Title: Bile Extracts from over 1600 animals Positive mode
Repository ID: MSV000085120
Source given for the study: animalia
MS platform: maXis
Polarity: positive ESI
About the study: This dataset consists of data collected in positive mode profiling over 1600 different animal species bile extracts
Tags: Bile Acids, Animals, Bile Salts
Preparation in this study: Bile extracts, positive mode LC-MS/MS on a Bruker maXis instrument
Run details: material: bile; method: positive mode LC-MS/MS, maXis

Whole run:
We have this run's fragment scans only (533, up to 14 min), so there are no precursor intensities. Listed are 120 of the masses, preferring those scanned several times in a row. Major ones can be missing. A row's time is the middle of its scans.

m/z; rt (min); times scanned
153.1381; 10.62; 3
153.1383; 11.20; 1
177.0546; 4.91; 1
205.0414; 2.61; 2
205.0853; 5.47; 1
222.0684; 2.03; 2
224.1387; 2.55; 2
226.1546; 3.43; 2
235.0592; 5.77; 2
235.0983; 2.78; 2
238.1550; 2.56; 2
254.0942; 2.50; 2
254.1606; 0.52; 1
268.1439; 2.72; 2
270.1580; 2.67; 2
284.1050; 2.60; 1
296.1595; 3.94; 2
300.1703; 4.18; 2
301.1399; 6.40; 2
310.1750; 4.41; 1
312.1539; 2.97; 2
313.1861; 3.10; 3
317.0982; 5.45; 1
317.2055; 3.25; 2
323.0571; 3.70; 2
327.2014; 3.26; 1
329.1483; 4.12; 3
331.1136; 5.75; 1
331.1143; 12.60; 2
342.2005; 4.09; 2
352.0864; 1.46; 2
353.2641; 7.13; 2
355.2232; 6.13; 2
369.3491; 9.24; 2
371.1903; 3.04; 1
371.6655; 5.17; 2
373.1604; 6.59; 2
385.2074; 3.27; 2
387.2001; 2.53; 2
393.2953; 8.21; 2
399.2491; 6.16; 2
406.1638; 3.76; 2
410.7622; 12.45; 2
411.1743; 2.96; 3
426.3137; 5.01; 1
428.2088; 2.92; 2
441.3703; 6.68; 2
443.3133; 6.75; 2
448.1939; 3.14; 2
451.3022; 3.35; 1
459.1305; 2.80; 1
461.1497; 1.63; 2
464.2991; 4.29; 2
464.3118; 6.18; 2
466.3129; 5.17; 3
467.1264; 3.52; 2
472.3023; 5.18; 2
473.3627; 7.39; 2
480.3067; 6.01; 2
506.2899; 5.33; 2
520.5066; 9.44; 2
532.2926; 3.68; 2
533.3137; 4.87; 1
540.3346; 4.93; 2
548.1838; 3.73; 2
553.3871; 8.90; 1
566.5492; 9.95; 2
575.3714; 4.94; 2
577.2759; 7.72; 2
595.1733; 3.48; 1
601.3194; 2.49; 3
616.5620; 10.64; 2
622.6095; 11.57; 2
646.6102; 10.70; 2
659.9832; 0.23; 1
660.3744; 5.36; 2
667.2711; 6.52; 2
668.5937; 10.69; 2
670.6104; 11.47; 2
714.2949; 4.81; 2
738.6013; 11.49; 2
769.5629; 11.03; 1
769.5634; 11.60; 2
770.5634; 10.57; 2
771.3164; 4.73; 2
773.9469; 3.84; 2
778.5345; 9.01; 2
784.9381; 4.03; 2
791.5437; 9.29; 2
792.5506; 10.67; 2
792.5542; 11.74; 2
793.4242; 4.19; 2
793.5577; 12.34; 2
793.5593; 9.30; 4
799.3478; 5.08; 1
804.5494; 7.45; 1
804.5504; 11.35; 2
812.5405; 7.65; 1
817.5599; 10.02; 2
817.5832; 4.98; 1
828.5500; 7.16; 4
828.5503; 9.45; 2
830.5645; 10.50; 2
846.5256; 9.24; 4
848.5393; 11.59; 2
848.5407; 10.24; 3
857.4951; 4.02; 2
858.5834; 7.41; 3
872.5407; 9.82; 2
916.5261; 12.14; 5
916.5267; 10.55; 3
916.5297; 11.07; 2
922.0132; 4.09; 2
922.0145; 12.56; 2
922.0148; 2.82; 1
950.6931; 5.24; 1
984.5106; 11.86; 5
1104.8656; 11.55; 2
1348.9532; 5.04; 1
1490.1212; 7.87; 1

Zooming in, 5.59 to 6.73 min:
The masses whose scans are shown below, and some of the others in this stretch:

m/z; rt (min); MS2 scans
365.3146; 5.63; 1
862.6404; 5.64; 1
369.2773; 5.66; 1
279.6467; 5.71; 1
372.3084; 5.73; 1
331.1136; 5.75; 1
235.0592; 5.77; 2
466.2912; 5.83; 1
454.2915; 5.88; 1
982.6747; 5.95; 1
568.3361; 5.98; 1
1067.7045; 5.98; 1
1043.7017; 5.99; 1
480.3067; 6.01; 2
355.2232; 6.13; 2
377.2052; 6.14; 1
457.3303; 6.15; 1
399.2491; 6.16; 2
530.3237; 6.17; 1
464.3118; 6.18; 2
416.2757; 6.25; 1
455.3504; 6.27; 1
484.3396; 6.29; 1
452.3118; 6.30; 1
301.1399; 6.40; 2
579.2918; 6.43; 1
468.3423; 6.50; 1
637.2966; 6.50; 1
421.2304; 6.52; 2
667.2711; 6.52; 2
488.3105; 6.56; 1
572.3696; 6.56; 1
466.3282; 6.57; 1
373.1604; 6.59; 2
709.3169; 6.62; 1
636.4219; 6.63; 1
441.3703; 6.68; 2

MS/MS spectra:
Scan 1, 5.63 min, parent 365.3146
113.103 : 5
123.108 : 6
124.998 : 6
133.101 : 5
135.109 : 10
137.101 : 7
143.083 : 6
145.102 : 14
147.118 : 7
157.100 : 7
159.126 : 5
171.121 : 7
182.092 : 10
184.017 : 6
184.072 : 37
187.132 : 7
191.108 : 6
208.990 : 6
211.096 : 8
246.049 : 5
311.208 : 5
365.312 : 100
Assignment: Low-mass fragments fit 157.100 C12H13+, 133.101 C10H13+.

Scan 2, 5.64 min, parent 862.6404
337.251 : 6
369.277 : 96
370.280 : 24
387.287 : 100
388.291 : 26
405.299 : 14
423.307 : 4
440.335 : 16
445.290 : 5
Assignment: Ion formula probably C50H88NO10+. This ion alone may not settle the call. (p = 0.86).
Peaks: 440.335 C25H46NO5+ | 423.307 C25H43O5+ | 405.299 C25H41O4+ | 387.287 C25H39O3+ | 369.277 C25H37O2+ | 337.251 C24H33O+

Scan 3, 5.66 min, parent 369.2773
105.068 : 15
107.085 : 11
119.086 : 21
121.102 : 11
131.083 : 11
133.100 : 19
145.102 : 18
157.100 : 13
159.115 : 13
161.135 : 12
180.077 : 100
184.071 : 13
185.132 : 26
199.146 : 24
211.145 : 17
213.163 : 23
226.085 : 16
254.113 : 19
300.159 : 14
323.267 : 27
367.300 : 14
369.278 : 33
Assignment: Ion formula C25H37O2+; adduct and structure open. Much of the strong signal is not assigned to this ion.

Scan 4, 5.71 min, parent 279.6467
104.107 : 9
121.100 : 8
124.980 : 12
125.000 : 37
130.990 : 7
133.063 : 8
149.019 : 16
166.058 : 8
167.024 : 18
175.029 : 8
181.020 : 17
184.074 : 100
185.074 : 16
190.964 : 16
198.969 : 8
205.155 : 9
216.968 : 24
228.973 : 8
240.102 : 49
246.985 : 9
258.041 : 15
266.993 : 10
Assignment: Unknown.

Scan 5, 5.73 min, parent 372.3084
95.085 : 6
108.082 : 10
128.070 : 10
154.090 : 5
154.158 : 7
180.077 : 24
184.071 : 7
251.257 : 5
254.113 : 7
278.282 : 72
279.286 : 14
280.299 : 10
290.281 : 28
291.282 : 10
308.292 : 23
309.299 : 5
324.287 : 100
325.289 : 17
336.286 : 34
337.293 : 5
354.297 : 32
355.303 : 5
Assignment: Ion formula C21H42NO4+; adduct and structure open. (p = 0.99).
Peaks: 354.297 C21H40NO3+ (H2O lost) | 336.286 C21H38NO2+ (2 H2O lost) | 324.287 C20H38NO2+ (CH4O2 lost) | 308.292 C20H38NO+ (CH2O2 + H2O lost) | 290.281 C20H36N+ | 280.299 C19H38N+ (C2H4O4 lost) | 278.282 C19H36N+ (C2H6O4 lost) | 154.158 C10H20N+ | 128.070 C6H10NO2+ | 95.085 C7H11+

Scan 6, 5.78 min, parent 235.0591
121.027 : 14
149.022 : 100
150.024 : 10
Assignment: Tentative formulas, best first: C10H13F2O2S+, score 0.22.

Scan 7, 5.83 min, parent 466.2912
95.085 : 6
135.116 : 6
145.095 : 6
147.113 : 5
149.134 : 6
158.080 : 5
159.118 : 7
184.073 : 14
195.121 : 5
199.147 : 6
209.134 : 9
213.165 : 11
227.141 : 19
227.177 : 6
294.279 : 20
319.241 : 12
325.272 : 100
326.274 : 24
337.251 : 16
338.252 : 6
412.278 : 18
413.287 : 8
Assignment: Ion formula C22H45NO7P+; adduct and structure open. (p = 0.98). Class: Glycerophospholipids.
Peaks: 412.278 C19H43NO6P+ (C3H2O lost) | 325.272 C20H37O3+ | 294.279 C19H36NO+ | 227.141 C16H19O+ | 199.147 C15H19+ | 184.073 C5H15NO4P+ | 158.080 C7H12NO3+ | 135.116 C10H15+ | 95.085 C7H11+

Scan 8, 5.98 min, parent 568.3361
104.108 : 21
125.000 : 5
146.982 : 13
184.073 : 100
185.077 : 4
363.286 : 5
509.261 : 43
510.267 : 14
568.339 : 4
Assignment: Ion formula probably C28H52NNaO7P+. (p = 0.77). Class: Glycerophospholipids.
Peaks: 568.339 precursor | 509.261 C25H43NaO7P+ (C3H9N lost) | 146.982 C2H5NaO4P+

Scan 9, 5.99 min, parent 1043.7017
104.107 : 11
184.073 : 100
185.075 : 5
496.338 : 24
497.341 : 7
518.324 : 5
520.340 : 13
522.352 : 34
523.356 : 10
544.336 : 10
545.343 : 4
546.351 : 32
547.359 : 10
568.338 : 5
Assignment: Probably LPC 18:1, C26H52NO7P, as [2M+H]+. This ion alone may not settle the call. (p = 0.71).
Peaks: 184.073 C5H15NO4P+ | 104.107 C5H14NO+

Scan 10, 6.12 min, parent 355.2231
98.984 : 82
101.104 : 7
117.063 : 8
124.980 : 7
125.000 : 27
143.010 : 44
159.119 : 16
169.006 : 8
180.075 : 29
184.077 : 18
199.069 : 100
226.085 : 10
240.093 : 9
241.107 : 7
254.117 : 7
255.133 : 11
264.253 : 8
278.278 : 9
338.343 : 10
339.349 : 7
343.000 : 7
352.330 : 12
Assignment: Ion formula C16H36O6P+; adduct and structure open. A better scan would help confirm this.

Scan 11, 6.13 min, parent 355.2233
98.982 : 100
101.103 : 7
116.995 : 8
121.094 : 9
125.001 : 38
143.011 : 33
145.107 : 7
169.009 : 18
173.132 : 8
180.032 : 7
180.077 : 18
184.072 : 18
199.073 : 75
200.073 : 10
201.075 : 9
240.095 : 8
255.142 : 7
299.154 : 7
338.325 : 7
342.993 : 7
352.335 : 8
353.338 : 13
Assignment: Ion formula C16H36O6P+; adduct and structure open. A better scan would help confirm this.

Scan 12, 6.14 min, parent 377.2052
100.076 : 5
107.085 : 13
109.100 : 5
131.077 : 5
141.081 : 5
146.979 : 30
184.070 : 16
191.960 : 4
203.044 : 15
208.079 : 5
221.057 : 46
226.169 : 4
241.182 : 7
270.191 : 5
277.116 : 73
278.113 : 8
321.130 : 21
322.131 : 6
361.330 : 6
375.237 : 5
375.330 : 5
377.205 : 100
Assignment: Ion formula probably C16H35NaO6P+.

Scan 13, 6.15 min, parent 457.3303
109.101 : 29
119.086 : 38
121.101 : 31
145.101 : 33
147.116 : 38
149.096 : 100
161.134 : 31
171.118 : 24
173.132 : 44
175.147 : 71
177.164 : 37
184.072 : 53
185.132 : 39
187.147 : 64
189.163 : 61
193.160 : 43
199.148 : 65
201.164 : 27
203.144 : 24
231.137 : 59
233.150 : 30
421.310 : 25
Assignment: Mass differences fit 2 H2O to 421.310. Low-mass fragments fit 173.132 C13H17+, 149.096 C10H13O+, 147.116 C11H15+, 145.101 C11H13+, 121.101 C9H13+, 109.101 C8H13+. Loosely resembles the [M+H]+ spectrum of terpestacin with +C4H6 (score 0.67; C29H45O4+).

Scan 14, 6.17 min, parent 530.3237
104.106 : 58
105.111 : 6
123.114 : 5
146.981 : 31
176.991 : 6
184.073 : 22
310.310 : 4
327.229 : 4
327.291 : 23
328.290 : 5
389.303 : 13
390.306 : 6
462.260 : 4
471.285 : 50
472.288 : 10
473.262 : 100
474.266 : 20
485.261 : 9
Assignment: Ion formula C27H49NO7P+; adduct and structure open. (p = 0.95). Class: Glycerophospholipids. A better scan would help confirm this.
Peaks: 473.262 C24H42O7P+ (C3H7N lost) | 471.285 C25H44O6P+ (C2H5NO lost) | 462.260 C22H41NO7P+ (C5H8 lost) | 389.303 C25H41O3+ | 327.291 C23H37N+• | 327.229 C15H36O5P+ | 310.310 C20H40NO+ | 184.073 C5H15NO4P+ | 104.106 C5H14NO+

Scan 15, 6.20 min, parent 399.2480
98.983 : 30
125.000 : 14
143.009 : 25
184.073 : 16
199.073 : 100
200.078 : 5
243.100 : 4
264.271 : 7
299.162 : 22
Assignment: Tentative: Tri(butoxyethyl)phosphate (C18H39O7P, [M+H]+), CCCCOCCOP(=O)(OCCOCCCC)OCCOCCCC, or a close isomer. Class: Organic phosphoric acids and derivatives.
Peaks: 299.162 C12H28O6P+ | 199.073 C6H16O5P+ | 143.009 C2H8O5P+

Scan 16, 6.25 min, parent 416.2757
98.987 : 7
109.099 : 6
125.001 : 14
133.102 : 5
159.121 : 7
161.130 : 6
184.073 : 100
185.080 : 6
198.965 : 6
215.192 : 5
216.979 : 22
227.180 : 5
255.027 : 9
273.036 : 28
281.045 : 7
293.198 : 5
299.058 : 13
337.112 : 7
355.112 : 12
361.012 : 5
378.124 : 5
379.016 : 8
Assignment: Tentative formulas, best first: C18H43NO7P+, score 0.12.

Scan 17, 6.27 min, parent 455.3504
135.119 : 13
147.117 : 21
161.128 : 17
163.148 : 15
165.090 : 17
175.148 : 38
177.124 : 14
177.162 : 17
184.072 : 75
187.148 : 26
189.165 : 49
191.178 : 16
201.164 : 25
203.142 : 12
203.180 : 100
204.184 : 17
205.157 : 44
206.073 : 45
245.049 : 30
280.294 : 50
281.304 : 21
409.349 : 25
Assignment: Low-mass fragments fit 163.148 C12H19+, 147.117 C11H15+.

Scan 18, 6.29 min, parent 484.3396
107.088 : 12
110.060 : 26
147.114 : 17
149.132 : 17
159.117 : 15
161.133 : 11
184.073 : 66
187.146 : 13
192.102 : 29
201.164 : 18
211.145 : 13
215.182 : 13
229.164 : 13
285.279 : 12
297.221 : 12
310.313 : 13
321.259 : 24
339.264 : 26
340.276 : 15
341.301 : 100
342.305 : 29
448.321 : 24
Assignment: Ion formula probably C23H51NO7P+. This ion alone may not settle the call.

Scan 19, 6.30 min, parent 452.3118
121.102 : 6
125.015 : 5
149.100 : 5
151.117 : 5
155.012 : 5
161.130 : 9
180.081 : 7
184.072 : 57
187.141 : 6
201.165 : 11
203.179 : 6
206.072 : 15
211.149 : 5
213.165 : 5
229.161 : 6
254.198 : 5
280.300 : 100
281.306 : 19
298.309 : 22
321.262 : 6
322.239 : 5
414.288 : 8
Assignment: Ion formula probably C22H47NO6P+. (p = 0.54).
Peaks: 298.309 C19H40NO+ | 280.300 C19H38N+ | 203.179 C15H23+ | 184.072 C5H15NO4P+

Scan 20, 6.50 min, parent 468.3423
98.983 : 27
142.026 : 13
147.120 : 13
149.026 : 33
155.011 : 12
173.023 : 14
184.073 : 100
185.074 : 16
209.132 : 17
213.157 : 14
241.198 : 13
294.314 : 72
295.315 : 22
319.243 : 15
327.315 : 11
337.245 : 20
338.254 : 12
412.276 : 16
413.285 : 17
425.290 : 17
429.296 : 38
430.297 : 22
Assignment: Ion formula probably C23H51NO6P+. A better scan would help confirm this.

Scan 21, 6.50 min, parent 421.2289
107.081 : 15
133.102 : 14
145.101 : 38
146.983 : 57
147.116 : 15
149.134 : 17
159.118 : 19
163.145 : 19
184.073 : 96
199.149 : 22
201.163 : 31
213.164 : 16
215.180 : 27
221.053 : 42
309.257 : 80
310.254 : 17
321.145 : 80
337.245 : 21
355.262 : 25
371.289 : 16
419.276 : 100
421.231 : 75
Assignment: Low-mass fragments fit 147.116 C11H15+, 145.101 C11H13+, 107.081 C3H11N2O2+.

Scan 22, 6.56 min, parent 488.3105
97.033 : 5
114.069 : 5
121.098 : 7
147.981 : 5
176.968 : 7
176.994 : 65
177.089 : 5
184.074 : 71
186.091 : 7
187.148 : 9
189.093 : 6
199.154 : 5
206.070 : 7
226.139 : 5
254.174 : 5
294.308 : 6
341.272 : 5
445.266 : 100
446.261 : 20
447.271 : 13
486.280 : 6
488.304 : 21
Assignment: A weak lead: LPE O-18:1, C23H48NO6P, [M+Na]+.

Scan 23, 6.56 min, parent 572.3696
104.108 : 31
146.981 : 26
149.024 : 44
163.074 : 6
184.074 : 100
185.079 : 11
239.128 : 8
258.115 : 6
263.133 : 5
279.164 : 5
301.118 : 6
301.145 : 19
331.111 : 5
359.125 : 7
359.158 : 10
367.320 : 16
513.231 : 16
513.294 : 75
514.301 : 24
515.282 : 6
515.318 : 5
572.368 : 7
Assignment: A weak lead: LPC 22:4, C30H54NO7P, [M+H]+. (p = 0.66).
Peaks: 572.368 precursor | 514.301 C27H47O7P+• | 513.294 C27H46O7P+ (C3H9N lost) | 367.320 C23H43O3+ | 359.125 C16H24O7P+ | 301.118 C14H22O5P+ | 239.128 C13H19O4+ | 163.074 C10H11O2+

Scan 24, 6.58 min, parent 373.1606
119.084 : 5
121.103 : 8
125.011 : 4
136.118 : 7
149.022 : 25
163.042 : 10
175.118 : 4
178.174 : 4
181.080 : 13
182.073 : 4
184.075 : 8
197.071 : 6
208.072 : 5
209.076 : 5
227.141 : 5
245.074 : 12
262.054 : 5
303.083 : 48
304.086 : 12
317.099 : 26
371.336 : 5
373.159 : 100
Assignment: Ion formula probably C19H26NaO6+. (p = 0.90).
Peaks: 317.099 C15H18NaO6+ (C4H8 lost) | 303.083 C14H16NaO6+ (C5H10 lost) | 227.141 C16H19O+ | 149.022 C8H5O3+
Candidates for C19H26O6 [M+Na]+, with the chance of each: CCCCOC(=O)c1ccccc1C(=O)OC(C)C(=O)OCCCC: 0.11 | CCCCCOC(=O)COC(=O)c1ccccc1C(=O)OCCCC (in silico): 0.04 | other: 0.85

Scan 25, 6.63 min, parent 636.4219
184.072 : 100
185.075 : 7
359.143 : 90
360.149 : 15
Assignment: Probably PC 24:1;O, C32H62NO9P, as [M+H]+. (p = 0.72).
Peaks: 359.143 C13H28O9P+ | 184.072 C5H15NO4P+

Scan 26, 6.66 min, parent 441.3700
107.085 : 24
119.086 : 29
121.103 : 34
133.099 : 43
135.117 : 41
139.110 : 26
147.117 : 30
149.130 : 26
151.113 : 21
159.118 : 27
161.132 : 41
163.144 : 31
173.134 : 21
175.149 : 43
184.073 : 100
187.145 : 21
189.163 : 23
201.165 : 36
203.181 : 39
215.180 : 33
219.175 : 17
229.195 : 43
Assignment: Low-mass fragments fit 161.132 C12H17+, 135.117 C10H15+, 119.086 C9H11+, 107.085 C8H11+.

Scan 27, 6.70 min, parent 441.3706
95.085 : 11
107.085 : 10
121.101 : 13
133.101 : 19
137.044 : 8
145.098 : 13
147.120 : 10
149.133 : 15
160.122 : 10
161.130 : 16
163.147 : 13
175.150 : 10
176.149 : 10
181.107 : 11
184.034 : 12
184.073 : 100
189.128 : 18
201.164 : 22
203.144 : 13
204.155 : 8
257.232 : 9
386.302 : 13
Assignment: Low-mass fragments fit 163.147 C12H19+, 133.101 C10H13+, 121.101 C9H13+, 107.085 C8H11+, 95.085 C7H11+.

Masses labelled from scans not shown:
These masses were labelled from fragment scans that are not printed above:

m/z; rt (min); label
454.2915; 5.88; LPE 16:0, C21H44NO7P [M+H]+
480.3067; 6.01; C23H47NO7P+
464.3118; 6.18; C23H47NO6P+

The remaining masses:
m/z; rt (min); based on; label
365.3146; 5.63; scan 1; unknown
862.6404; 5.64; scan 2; tentatively C50H88NO10+
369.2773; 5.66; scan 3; probably C25H37O2+ (the spectrum may be mixed)
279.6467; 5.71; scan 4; unknown
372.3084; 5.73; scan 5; C21H42NO4+
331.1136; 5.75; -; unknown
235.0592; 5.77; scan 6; unknown
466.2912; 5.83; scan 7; C22H45NO7P+
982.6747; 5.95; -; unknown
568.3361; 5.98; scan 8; tentatively C28H52NNaO7P+
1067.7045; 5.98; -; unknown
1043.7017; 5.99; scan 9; likely LPC 18:1, C26H52NO7P [2M+H]+
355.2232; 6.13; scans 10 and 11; probably C16H36O6P+
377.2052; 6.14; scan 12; tentatively C16H35NaO6P+
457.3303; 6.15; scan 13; unknown
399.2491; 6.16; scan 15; tentatively Tri(butoxyethyl)phosphate or an isomer, C18H39O7P [M+H]+, usually a lab contaminant
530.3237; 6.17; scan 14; probably C27H49NO7P+
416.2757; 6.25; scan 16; unknown
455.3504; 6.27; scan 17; unknown
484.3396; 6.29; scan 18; tentatively C23H51NO7P+
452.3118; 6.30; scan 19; tentatively C22H47NO6P+
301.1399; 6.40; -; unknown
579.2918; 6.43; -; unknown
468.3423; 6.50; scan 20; tentatively C23H51NO6P+
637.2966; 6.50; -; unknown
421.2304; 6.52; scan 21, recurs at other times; unknown (perhaps background, or a peak's tail)
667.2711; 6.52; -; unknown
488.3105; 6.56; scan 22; tentatively LPE O-18:1, C23H48NO6P [M+Na]+
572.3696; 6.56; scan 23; tentatively LPC 22:4, C30H54NO7P [M+H]+
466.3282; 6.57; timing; probably [M+H]+ of the molecule that gives 488.3105 (tentatively LPE O-18:1)
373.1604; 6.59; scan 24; tentatively C19H26NaO6+
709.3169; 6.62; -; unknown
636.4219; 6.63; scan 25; likely PC 24:1;O, C32H62NO9P [M+H]+
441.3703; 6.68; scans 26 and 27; unknown

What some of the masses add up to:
- At 6.56 min, 2 masses probably come from one molecule, tentatively LPE O-18:1 (C23H48NO6P): 488.3105 [M+Na]+ and 466.3282 [M+H]+.